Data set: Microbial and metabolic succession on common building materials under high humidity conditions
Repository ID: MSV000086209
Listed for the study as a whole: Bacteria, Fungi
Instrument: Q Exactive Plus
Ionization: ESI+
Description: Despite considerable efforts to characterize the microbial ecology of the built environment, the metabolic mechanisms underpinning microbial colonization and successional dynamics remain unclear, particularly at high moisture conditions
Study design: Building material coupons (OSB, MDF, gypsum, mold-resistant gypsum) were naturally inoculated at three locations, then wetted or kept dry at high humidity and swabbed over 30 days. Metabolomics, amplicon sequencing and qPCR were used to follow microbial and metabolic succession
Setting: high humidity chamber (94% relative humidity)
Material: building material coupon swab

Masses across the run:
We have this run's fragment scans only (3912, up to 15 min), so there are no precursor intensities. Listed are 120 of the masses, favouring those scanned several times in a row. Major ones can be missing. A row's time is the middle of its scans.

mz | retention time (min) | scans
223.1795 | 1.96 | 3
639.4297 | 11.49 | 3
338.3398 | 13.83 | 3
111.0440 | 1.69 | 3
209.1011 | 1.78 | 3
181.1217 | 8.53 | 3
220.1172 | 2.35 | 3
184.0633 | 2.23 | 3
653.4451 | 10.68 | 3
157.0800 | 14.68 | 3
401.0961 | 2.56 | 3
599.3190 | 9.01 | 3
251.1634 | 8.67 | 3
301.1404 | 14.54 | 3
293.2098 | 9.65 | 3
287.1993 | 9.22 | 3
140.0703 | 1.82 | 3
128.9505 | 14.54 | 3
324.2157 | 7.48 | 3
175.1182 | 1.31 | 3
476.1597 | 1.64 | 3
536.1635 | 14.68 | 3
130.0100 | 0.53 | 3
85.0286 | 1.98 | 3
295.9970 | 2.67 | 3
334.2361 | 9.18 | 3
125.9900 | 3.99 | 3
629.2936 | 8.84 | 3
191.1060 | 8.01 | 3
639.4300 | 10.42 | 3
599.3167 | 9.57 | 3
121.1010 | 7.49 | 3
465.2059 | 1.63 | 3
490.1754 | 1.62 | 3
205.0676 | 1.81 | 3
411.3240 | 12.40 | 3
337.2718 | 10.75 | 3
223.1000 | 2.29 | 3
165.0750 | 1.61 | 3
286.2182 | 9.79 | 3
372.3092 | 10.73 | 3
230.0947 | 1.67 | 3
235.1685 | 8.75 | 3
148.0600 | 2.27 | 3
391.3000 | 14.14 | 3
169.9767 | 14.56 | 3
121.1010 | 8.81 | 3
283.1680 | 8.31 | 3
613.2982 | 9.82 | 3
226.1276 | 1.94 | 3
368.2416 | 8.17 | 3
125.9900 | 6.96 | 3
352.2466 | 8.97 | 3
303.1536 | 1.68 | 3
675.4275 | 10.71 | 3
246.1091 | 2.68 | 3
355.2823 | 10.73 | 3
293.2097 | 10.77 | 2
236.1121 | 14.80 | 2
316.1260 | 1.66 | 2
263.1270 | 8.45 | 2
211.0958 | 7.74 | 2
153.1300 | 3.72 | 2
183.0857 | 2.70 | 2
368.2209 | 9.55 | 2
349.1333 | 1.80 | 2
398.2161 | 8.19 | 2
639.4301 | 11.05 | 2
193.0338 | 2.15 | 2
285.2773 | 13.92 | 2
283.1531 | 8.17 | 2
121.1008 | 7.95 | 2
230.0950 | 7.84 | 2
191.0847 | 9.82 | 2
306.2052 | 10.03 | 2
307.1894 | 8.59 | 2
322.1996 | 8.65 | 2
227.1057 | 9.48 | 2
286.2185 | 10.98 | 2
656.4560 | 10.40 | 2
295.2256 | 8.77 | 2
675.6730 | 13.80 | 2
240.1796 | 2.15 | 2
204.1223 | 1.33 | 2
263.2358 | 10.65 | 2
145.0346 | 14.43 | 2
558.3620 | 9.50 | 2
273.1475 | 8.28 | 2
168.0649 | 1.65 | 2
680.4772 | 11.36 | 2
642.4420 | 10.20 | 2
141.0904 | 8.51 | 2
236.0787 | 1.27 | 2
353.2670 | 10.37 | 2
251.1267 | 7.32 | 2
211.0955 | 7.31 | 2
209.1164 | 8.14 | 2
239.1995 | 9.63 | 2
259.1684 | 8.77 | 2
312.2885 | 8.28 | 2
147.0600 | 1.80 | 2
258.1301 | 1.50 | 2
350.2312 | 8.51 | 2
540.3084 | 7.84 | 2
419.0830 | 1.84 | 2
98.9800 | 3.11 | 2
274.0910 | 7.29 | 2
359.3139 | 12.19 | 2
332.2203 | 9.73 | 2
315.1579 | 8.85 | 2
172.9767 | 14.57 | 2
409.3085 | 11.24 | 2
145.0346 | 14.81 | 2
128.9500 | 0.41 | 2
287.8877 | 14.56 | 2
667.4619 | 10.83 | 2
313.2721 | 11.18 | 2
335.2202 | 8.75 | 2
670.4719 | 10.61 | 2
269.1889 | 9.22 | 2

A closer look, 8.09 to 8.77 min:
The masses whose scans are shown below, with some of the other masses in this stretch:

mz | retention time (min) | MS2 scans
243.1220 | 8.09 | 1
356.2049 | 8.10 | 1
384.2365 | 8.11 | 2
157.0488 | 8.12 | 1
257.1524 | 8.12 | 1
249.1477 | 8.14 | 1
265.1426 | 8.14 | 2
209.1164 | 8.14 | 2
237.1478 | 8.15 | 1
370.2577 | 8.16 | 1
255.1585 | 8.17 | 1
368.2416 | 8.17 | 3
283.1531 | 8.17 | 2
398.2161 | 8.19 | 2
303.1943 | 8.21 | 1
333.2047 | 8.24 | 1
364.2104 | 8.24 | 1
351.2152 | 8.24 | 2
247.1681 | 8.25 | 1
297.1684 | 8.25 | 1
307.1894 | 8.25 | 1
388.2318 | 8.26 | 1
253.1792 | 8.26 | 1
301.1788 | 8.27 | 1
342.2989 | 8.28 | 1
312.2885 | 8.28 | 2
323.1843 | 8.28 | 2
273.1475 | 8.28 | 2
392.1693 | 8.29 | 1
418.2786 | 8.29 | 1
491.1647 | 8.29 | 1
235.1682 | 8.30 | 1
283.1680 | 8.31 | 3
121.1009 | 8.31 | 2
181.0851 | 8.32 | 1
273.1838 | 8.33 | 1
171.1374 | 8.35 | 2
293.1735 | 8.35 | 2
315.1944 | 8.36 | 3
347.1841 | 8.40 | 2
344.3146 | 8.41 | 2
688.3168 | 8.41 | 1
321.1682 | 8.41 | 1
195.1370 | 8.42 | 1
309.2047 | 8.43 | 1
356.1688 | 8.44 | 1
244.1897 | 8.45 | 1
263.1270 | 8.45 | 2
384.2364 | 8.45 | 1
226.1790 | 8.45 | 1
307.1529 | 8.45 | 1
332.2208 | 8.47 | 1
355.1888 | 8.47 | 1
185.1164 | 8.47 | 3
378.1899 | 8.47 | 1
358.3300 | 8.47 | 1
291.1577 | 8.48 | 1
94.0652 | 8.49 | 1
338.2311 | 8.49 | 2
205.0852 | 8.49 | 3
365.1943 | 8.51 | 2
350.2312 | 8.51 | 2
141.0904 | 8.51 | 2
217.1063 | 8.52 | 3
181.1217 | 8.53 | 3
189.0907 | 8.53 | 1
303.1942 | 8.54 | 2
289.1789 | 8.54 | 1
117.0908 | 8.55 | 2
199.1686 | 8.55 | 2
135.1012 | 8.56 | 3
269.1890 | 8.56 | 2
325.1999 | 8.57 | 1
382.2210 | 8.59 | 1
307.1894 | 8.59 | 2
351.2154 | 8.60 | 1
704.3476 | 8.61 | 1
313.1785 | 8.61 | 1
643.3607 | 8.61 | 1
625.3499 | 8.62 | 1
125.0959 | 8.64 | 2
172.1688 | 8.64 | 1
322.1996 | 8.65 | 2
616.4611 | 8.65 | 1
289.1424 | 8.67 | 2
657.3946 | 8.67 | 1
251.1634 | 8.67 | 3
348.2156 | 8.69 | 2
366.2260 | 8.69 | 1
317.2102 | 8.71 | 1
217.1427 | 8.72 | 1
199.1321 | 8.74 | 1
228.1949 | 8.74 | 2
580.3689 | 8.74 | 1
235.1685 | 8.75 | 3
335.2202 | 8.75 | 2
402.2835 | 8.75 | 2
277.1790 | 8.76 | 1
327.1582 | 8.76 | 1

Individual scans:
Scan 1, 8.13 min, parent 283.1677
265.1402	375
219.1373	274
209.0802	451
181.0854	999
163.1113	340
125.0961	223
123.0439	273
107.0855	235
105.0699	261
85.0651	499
Best ion formula, uncertain: C19H23O2+.
Candidates for C19H24O3 [M+H-H2O]+, with the chance of each:
- 23% Testolactone, CC12CCC3C(CCC4=CC(=O)C=CC43C)C1CCC(=O)O2
- 77% not listed

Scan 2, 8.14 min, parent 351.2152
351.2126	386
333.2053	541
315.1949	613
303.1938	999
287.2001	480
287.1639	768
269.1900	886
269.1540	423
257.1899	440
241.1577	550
C20H31O5+; most likely C20H30O5 as [M+H]+. No structure assigned.

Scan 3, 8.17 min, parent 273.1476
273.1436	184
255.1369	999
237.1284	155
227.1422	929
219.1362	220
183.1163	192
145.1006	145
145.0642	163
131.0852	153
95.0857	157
Ion formula C17H21O3+; adduct and structure open.

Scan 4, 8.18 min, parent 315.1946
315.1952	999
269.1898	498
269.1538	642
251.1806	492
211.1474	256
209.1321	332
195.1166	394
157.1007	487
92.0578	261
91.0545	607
Ion formula C20H27O3+; adduct and structure open.

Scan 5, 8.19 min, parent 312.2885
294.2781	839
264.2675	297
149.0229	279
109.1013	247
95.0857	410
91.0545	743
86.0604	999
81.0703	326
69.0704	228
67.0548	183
Mass differences fit H2O to 294.2781. A weak lead: SPB 19:2;O2, C19H37NO2, [M+H]+.

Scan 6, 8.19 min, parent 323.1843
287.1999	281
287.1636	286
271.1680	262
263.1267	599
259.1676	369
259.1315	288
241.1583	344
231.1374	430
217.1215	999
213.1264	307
C18H27O5+; most likely C18H26O5 as [M+H]+. No structure assigned.

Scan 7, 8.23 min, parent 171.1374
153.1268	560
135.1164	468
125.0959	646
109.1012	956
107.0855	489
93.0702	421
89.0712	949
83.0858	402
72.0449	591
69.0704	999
Ion formula C10H19O2+; adduct and structure open.

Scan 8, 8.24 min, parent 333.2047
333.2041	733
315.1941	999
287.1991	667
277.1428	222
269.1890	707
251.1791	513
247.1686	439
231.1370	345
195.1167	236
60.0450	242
Elutes with scan 2, and together they fit one molecule, C20H30O5, as [M+H]+ there and [M+H-H2O]+ here. So this ion is probably C20H29O4+.

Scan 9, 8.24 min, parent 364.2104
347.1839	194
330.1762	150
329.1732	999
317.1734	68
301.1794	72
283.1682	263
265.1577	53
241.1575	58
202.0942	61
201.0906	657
C20H30NO5+; most likely C20H26O5 as [M+NH4]+. No structure assigned. Likely class: Prenol lipids.
Candidates for C20H26O5 [M+NH4]+, with the chance of each:
- 10% CC(CO)c1ccc2c(c1)C(=O)CC1C(C)(C(=O)O)CCC(O)C21C
- 6% CC(O)(CO)c1ccc2c(c1)C(=O)CC1C(C)(C(=O)O)CCCC21C
- 84% not listed

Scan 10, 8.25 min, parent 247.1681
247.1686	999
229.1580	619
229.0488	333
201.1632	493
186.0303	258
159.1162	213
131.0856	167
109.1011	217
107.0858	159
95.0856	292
Ion formula C16H23O2+; adduct and structure open.

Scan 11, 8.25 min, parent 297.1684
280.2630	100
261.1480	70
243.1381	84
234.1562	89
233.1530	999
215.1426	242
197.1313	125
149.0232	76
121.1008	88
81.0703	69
C16H25O5+; most likely C16H24O5 as [M+H]+. No structure assigned.

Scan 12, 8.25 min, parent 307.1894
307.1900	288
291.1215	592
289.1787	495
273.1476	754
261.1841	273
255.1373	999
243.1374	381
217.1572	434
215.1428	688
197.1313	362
Ion formula C18H27O4+; adduct and structure open.

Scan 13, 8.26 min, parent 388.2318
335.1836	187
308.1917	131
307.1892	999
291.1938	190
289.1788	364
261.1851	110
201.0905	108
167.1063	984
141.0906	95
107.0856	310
C19H34NO7+; most likely C19H30O7 as [M+NH4]+. No structure assigned.

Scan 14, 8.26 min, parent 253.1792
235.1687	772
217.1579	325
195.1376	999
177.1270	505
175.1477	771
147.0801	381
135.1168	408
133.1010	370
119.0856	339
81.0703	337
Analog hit: 5-hydroxyculmorin | CC1(C)C(O)CCC2(C)C3C(O)CC2(C)C(O)C31 | [M+H-H2O]+ | delta +15.9949 | +O. 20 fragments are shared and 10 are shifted. Ion formula C15H25O3+. The formula is firmer than the structure.

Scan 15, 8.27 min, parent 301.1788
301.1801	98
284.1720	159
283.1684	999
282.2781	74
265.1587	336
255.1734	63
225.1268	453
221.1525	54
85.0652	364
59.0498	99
Ion formula C19H25O3+; adduct and structure open.

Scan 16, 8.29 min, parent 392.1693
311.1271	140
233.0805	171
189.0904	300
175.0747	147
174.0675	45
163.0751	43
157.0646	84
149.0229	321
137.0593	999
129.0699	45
Formula C20H22O7, ion [M+NH4]+. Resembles Nortrachelogenin (COc1cc(CC2COC(=O)C2(O)Cc2ccc(O)c(OC)c2)ccc1O) but not peak for peak; possibly an isomer.

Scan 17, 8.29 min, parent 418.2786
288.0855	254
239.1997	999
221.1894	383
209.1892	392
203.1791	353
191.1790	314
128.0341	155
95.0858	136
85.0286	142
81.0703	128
C21H40NO7+; most likely C21H36O7 as [M+NH4]+. No structure assigned.
Candidates for C21H36O7 [M+NH4]+, with the chance of each:
- 5% C=C1CCC2C(C)(CO)CCCC2(C)C1COC1OC(CO)C(O)C(O)C1O
- 4% Xianglinmaojueside A, C=C1CCC2C(C)(C)C(O)CCC2(C)C1COC1OC(CO)C(O)C(O)C1O
- 3% C=C1CCC(O)C2(C)CCC(C(C)(C)OC3OC(CO)C(O)C(O)C3O)CC12
- 88% not listed

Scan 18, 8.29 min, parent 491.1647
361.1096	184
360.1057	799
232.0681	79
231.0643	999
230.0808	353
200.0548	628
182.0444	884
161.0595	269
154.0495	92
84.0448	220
Low-mass fragments fit 84.0448 C4H6NO+. Candidate ion formulas, none certain: C23H27N2O10+, score 0.44. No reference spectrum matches.

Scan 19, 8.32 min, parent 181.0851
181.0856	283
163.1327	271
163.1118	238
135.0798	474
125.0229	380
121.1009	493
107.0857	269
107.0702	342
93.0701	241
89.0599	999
Ion formula C10H13O3+; adduct and structure open.

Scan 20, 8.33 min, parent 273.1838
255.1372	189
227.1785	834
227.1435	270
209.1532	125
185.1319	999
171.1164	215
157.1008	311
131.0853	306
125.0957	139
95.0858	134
Ion formula C18H25O2+; adduct and structure open.

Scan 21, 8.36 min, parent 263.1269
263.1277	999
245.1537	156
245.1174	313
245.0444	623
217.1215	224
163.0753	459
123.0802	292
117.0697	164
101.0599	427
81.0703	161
Mass differences fit H2O to 245.1174, CH2O2 to 217.1215, C6H10O4 to 117.0697. Ion formula C15H19O4+; adduct and structure open.

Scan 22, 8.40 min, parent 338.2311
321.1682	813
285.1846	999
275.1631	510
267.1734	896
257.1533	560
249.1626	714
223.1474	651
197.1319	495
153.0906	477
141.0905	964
C19H32NO4+; most likely C19H28O4 as [M+NH4]+. No structure assigned. A better scan would help confirm this.

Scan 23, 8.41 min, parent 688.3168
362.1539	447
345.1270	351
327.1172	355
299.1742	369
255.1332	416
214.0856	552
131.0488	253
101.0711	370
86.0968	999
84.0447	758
Low-mass fragments fit 101.0711 C4H9N2O+, 86.0968 C5H12N+, 84.0447 C4H6NO+. No confident formula. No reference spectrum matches.

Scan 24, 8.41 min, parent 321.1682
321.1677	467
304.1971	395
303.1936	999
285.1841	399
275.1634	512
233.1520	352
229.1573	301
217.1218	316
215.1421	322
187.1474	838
Mass differences fit CH2O2 to 275.1634. C18H25O5+; most likely C18H24O5 as [M+H]+. No structure assigned.

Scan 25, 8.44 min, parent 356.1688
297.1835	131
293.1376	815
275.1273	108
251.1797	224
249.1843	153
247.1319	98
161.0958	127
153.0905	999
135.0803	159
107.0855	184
Mass differences fit C8H13NO5 to 153.0905. C17H26NO7+; most likely C17H22O7 as [M+NH4]+. No structure assigned.

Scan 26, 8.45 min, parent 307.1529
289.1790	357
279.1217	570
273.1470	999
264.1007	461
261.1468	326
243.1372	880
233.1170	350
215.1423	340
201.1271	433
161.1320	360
Mass differences fit C2H4 to 279.1217, CH2O2 + H2O to 243.1372. C17H23O5+; most likely C17H22O5 as [M+H]+. No structure assigned.
Candidates for C17H22O5 [M+H]+, with the chance of each:
- 17% Matricin, CC(=O)OC1CC(C)=C2C=CC(C)(O)C2C2OC(=O)C(C)C12
- 9% Tenulin, CC1CC2OC(=O)C3(C)C2C(OC3(C)O)C2(C)C(=O)C=CC12
- 3% CC1CCC2C(=C3CC3)C(=O)OC3OC4(C)CCC1C32OO4
- 3% Viscidulin B, C=C1CC(OC(C)=O)C2C(C)C(=O)OC2C2C1CC1OC12C
- 68% not listed

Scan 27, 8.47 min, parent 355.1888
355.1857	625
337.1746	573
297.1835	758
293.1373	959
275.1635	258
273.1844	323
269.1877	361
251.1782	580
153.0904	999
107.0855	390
Low-mass fragments fit 107.0855 C8H11+. No confident formula. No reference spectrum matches.

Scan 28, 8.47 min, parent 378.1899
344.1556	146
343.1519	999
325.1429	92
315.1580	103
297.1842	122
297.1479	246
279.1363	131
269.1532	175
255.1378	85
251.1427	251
C20H28NO6+; most likely C20H24O6 as [M+NH4]+. No structure assigned.

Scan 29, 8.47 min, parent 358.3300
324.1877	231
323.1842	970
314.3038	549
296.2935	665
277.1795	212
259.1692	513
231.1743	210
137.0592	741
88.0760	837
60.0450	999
Best ion formula, uncertain: C21H44NO3+.

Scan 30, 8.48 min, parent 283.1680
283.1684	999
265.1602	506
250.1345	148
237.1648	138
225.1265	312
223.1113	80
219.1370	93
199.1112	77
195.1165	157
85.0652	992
Ion formula C19H23O2+; adduct and structure open.

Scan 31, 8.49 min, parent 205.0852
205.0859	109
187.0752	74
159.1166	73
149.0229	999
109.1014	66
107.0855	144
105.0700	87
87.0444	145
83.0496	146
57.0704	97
Ion formula C12H13O3+; adduct and structure open.

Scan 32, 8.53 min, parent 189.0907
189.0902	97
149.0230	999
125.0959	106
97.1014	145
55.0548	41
Ion formula C12H13O2+; adduct and structure open. Some main peaks are unassigned, so the spectrum may be mixed.

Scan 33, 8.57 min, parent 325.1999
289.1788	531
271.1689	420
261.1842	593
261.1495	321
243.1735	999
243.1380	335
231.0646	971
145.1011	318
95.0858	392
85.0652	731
Mass differences fit 2 H2O to 289.1788, 3 H2O to 271.1689, CH2O2 + H2O to 261.1842. C18H29O5+; most likely C18H28O5 as [M+H]+. No structure assigned.

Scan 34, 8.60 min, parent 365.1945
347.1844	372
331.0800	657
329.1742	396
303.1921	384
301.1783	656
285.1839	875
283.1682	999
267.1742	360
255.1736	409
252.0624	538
Mass differences fit H2O to 347.1844, 2 H2O to 329.1742. C20H29O6+; most likely C20H28O6 as [M+H]+. No structure assigned.

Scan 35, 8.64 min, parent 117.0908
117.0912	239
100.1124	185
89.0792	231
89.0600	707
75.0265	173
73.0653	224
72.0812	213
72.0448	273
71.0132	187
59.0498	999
Mass differences fit C2H4 to 89.0600. Best ion formula, uncertain: C6H13O2+.

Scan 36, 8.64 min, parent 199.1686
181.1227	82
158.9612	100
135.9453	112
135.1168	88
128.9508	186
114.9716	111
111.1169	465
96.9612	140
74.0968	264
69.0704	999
C12H23O2+; most likely C12H22O2 as [M+H]+. No structure assigned.

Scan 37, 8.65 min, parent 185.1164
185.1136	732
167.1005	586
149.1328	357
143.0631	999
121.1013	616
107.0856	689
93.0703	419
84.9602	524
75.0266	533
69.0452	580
Mass differences fit CH2O2 + H2O to 121.1013. Low-mass fragments fit 121.1013 C9H13+, 107.0856 C8H11+, 93.0703 C7H9+. No confident formula. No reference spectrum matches.

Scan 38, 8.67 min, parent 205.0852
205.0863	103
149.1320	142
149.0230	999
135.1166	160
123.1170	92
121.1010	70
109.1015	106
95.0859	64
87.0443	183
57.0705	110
Ion formula C12H13O3+; adduct and structure open.

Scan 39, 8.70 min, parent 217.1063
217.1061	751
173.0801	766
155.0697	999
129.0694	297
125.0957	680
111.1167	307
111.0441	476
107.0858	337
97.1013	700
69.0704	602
C10H17O5+; most likely C10H16O5 as [M+H]+. No structure assigned.
Candidates, with the chance of each:
- 12% Lactone G (AA-DEG), O=C1CCCCC(=O)OCCOCCO1 as [M+H]+
- 5% bis(2-hydroxyethyl) hexanedioate, O=C(CCCCC(=O)OCCO)OCCO as [M+H-H2O]+
- 4% 6-[2-(2-hydroxyethoxy)ethoxy]-6-oxohexanoic acid, O=C(O)CCCCC(=O)OCCOCCO as [M+H-H2O]+
- 79% not listed

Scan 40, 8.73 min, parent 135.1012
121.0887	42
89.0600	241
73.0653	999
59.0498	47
Mass differences fit C2H6O to 89.0600. [M+H]+ of C6H14O3, probably 2-(2-Ethoxyethoxy)ethanol, CCOCCOCCO. Likely class: Organooxygen compounds.
Candidates for C6H14O3 [M+H]+, with the chance of each:
- 80% 2-(2-Ethoxyethoxy)ethanol, CCOCCOCCO
- 20% not listed

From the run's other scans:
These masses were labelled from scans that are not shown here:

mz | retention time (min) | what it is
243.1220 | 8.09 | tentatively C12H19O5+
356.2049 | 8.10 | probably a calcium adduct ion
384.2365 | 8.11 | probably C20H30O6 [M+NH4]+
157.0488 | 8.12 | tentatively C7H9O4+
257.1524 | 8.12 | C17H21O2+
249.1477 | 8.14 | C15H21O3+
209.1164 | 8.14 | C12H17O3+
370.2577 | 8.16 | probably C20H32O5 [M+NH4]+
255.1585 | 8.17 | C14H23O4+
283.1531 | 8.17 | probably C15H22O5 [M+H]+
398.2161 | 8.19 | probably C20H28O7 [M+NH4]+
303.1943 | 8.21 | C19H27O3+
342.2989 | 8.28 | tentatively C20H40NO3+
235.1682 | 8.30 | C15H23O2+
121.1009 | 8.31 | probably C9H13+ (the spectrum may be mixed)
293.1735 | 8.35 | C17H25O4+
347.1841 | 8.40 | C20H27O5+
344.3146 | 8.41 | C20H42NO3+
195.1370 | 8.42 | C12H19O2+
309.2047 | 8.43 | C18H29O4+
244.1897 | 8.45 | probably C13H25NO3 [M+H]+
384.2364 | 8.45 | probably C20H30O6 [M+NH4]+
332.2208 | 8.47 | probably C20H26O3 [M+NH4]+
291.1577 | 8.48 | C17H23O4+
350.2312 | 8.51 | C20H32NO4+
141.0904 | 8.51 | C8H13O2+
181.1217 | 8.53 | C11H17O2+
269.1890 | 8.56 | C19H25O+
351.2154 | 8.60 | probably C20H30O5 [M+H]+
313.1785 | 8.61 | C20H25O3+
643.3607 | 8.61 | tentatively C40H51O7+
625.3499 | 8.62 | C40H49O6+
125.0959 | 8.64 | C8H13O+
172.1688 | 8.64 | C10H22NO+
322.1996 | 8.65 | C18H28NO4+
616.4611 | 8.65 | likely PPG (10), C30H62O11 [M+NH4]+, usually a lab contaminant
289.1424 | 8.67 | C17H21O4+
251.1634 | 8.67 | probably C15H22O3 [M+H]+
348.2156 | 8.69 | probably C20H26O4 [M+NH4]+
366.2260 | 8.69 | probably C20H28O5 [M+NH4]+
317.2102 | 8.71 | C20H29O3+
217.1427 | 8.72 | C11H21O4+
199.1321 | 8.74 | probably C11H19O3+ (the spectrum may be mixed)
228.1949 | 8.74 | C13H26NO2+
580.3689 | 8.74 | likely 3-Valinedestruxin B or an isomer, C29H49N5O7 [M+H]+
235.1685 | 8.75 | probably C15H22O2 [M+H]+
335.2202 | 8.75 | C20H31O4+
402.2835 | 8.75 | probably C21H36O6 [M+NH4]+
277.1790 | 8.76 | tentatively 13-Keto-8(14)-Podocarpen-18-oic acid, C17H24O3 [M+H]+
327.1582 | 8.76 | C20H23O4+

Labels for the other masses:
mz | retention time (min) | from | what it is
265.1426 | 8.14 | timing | probably [M+H-H2O]+ of the molecule that gives 283.1531 (C15H22O5)
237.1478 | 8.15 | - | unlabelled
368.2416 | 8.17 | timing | probably [M+NH4]+ of the molecule that gives 351.2152 (C20H30O5)
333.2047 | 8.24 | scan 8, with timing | probably [M+H-H2O]+ of the molecule that gives 351.2152 (C20H30O5)
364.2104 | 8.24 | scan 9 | probably C20H26O5 [M+NH4]+
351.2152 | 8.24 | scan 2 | probably C20H30O5 [M+H]+
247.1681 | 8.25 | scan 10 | C16H23O2+
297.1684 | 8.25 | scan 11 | probably C16H24O5 [M+H]+
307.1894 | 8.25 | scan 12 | C18H27O4+
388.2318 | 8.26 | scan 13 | probably C19H30O7 [M+NH4]+
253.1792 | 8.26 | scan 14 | C15H25O3+
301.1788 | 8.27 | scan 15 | C19H25O3+
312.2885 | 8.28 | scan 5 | tentatively SPB 19:2;O2, C19H37NO2 [M+H]+
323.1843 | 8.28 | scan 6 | probably C18H26O5 [M+H]+
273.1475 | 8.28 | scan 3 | C17H21O3+
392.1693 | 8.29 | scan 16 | tentatively Nortrachelogenin or an isomer, C20H22O7 [M+NH4]+
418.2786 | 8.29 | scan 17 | probably C21H36O7 [M+NH4]+
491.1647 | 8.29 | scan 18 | unlabelled
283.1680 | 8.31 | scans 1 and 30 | tentatively C19H23O2+
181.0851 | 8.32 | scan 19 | C10H13O3+
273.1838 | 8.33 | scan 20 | C18H25O2+
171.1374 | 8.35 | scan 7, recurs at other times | C10H19O2+ (perhaps background, or a peak's tail)
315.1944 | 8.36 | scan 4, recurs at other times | C20H27O3+ (perhaps background, or a peak's tail)
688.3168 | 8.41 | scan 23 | unlabelled
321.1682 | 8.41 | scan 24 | probably C18H24O5 [M+H]+
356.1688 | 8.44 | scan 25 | probably C17H22O7 [M+NH4]+
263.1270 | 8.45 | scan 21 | C15H19O4+
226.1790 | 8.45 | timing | probably [M+H-H2O]+ of the molecule that gives 244.1897 (C13H25NO3)
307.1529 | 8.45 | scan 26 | probably C17H22O5 [M+H]+
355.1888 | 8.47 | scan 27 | unlabelled
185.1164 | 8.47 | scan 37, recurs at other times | unlabelled (perhaps background, or a peak's tail)
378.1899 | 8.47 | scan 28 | probably C20H24O6 [M+NH4]+
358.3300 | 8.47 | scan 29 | tentatively C21H44NO3+
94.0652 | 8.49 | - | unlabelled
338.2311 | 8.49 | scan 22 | probably C19H28O4 [M+NH4]+
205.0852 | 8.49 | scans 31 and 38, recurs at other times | C12H13O3+ (perhaps background, or a peak's tail)
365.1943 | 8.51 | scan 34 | probably C20H28O6 [M+H]+
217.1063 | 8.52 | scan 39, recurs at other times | probably C10H16O5 [M+H]+ (perhaps background, or a peak's tail)
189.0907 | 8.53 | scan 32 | probably C12H13O2+ (the spectrum may be mixed)
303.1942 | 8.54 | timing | probably [M+H-H2O]+ of the molecule that gives 338.2311 (C19H28O4)
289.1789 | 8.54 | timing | probably [M+H-2H2O]+ of the molecule that gives 325.1999 (C18H28O5)
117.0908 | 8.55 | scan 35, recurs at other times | tentatively C6H13O2+ (perhaps background, or a peak's tail)
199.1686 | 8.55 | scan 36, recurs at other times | probably C12H22O2 [M+H]+ (perhaps background, or a peak's tail)
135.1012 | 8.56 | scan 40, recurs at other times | likely 2-(2-Ethoxyethoxy)ethanol, C6H14O3 [M+H]+, usually a lab contaminant (perhaps background, or a peak's tail)
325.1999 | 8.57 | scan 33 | probably C18H28O5 [M+H]+
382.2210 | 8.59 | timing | probably [M+NH4]+ of the molecule that gives 365.1943 (C20H28O6)
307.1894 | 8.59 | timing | probably [M+H-H2O]+ of the molecule that gives 325.1999 (C18H28O5)
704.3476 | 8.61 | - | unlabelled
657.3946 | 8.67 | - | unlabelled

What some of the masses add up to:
- At 8.17 min, 2 masses probably come from one molecule, C15H22O5: 283.1531 [M+H]+ and 265.1426 [M+H-H2O]+.
- At 8.24 min, 3 masses probably come from one molecule, C20H30O5: 351.2152 [M+H]+, 368.2416 [M+NH4]+ and 333.2047 [M+H-H2O]+.
- At 8.45 min, 2 masses probably come from one molecule, C13H25NO3: 244.1897 [M+H]+ and 226.1790 [M+H-H2O]+.
- At 8.49 min, 2 masses probably come from one molecule, C19H28O4: 338.2311 [M+NH4]+ and 303.1942 [M+H-H2O]+.
- At 8.51 min, 2 masses probably come from one molecule, C20H28O6: 365.1943 [M+H]+ and 382.2210 [M+NH4]+.
- At 8.57 min, 3 masses probably come from one molecule, C18H28O5: 325.1999 [M+H]+, 307.1894 [M+H-H2O]+ and 289.1789 [M+H-2H2O]+.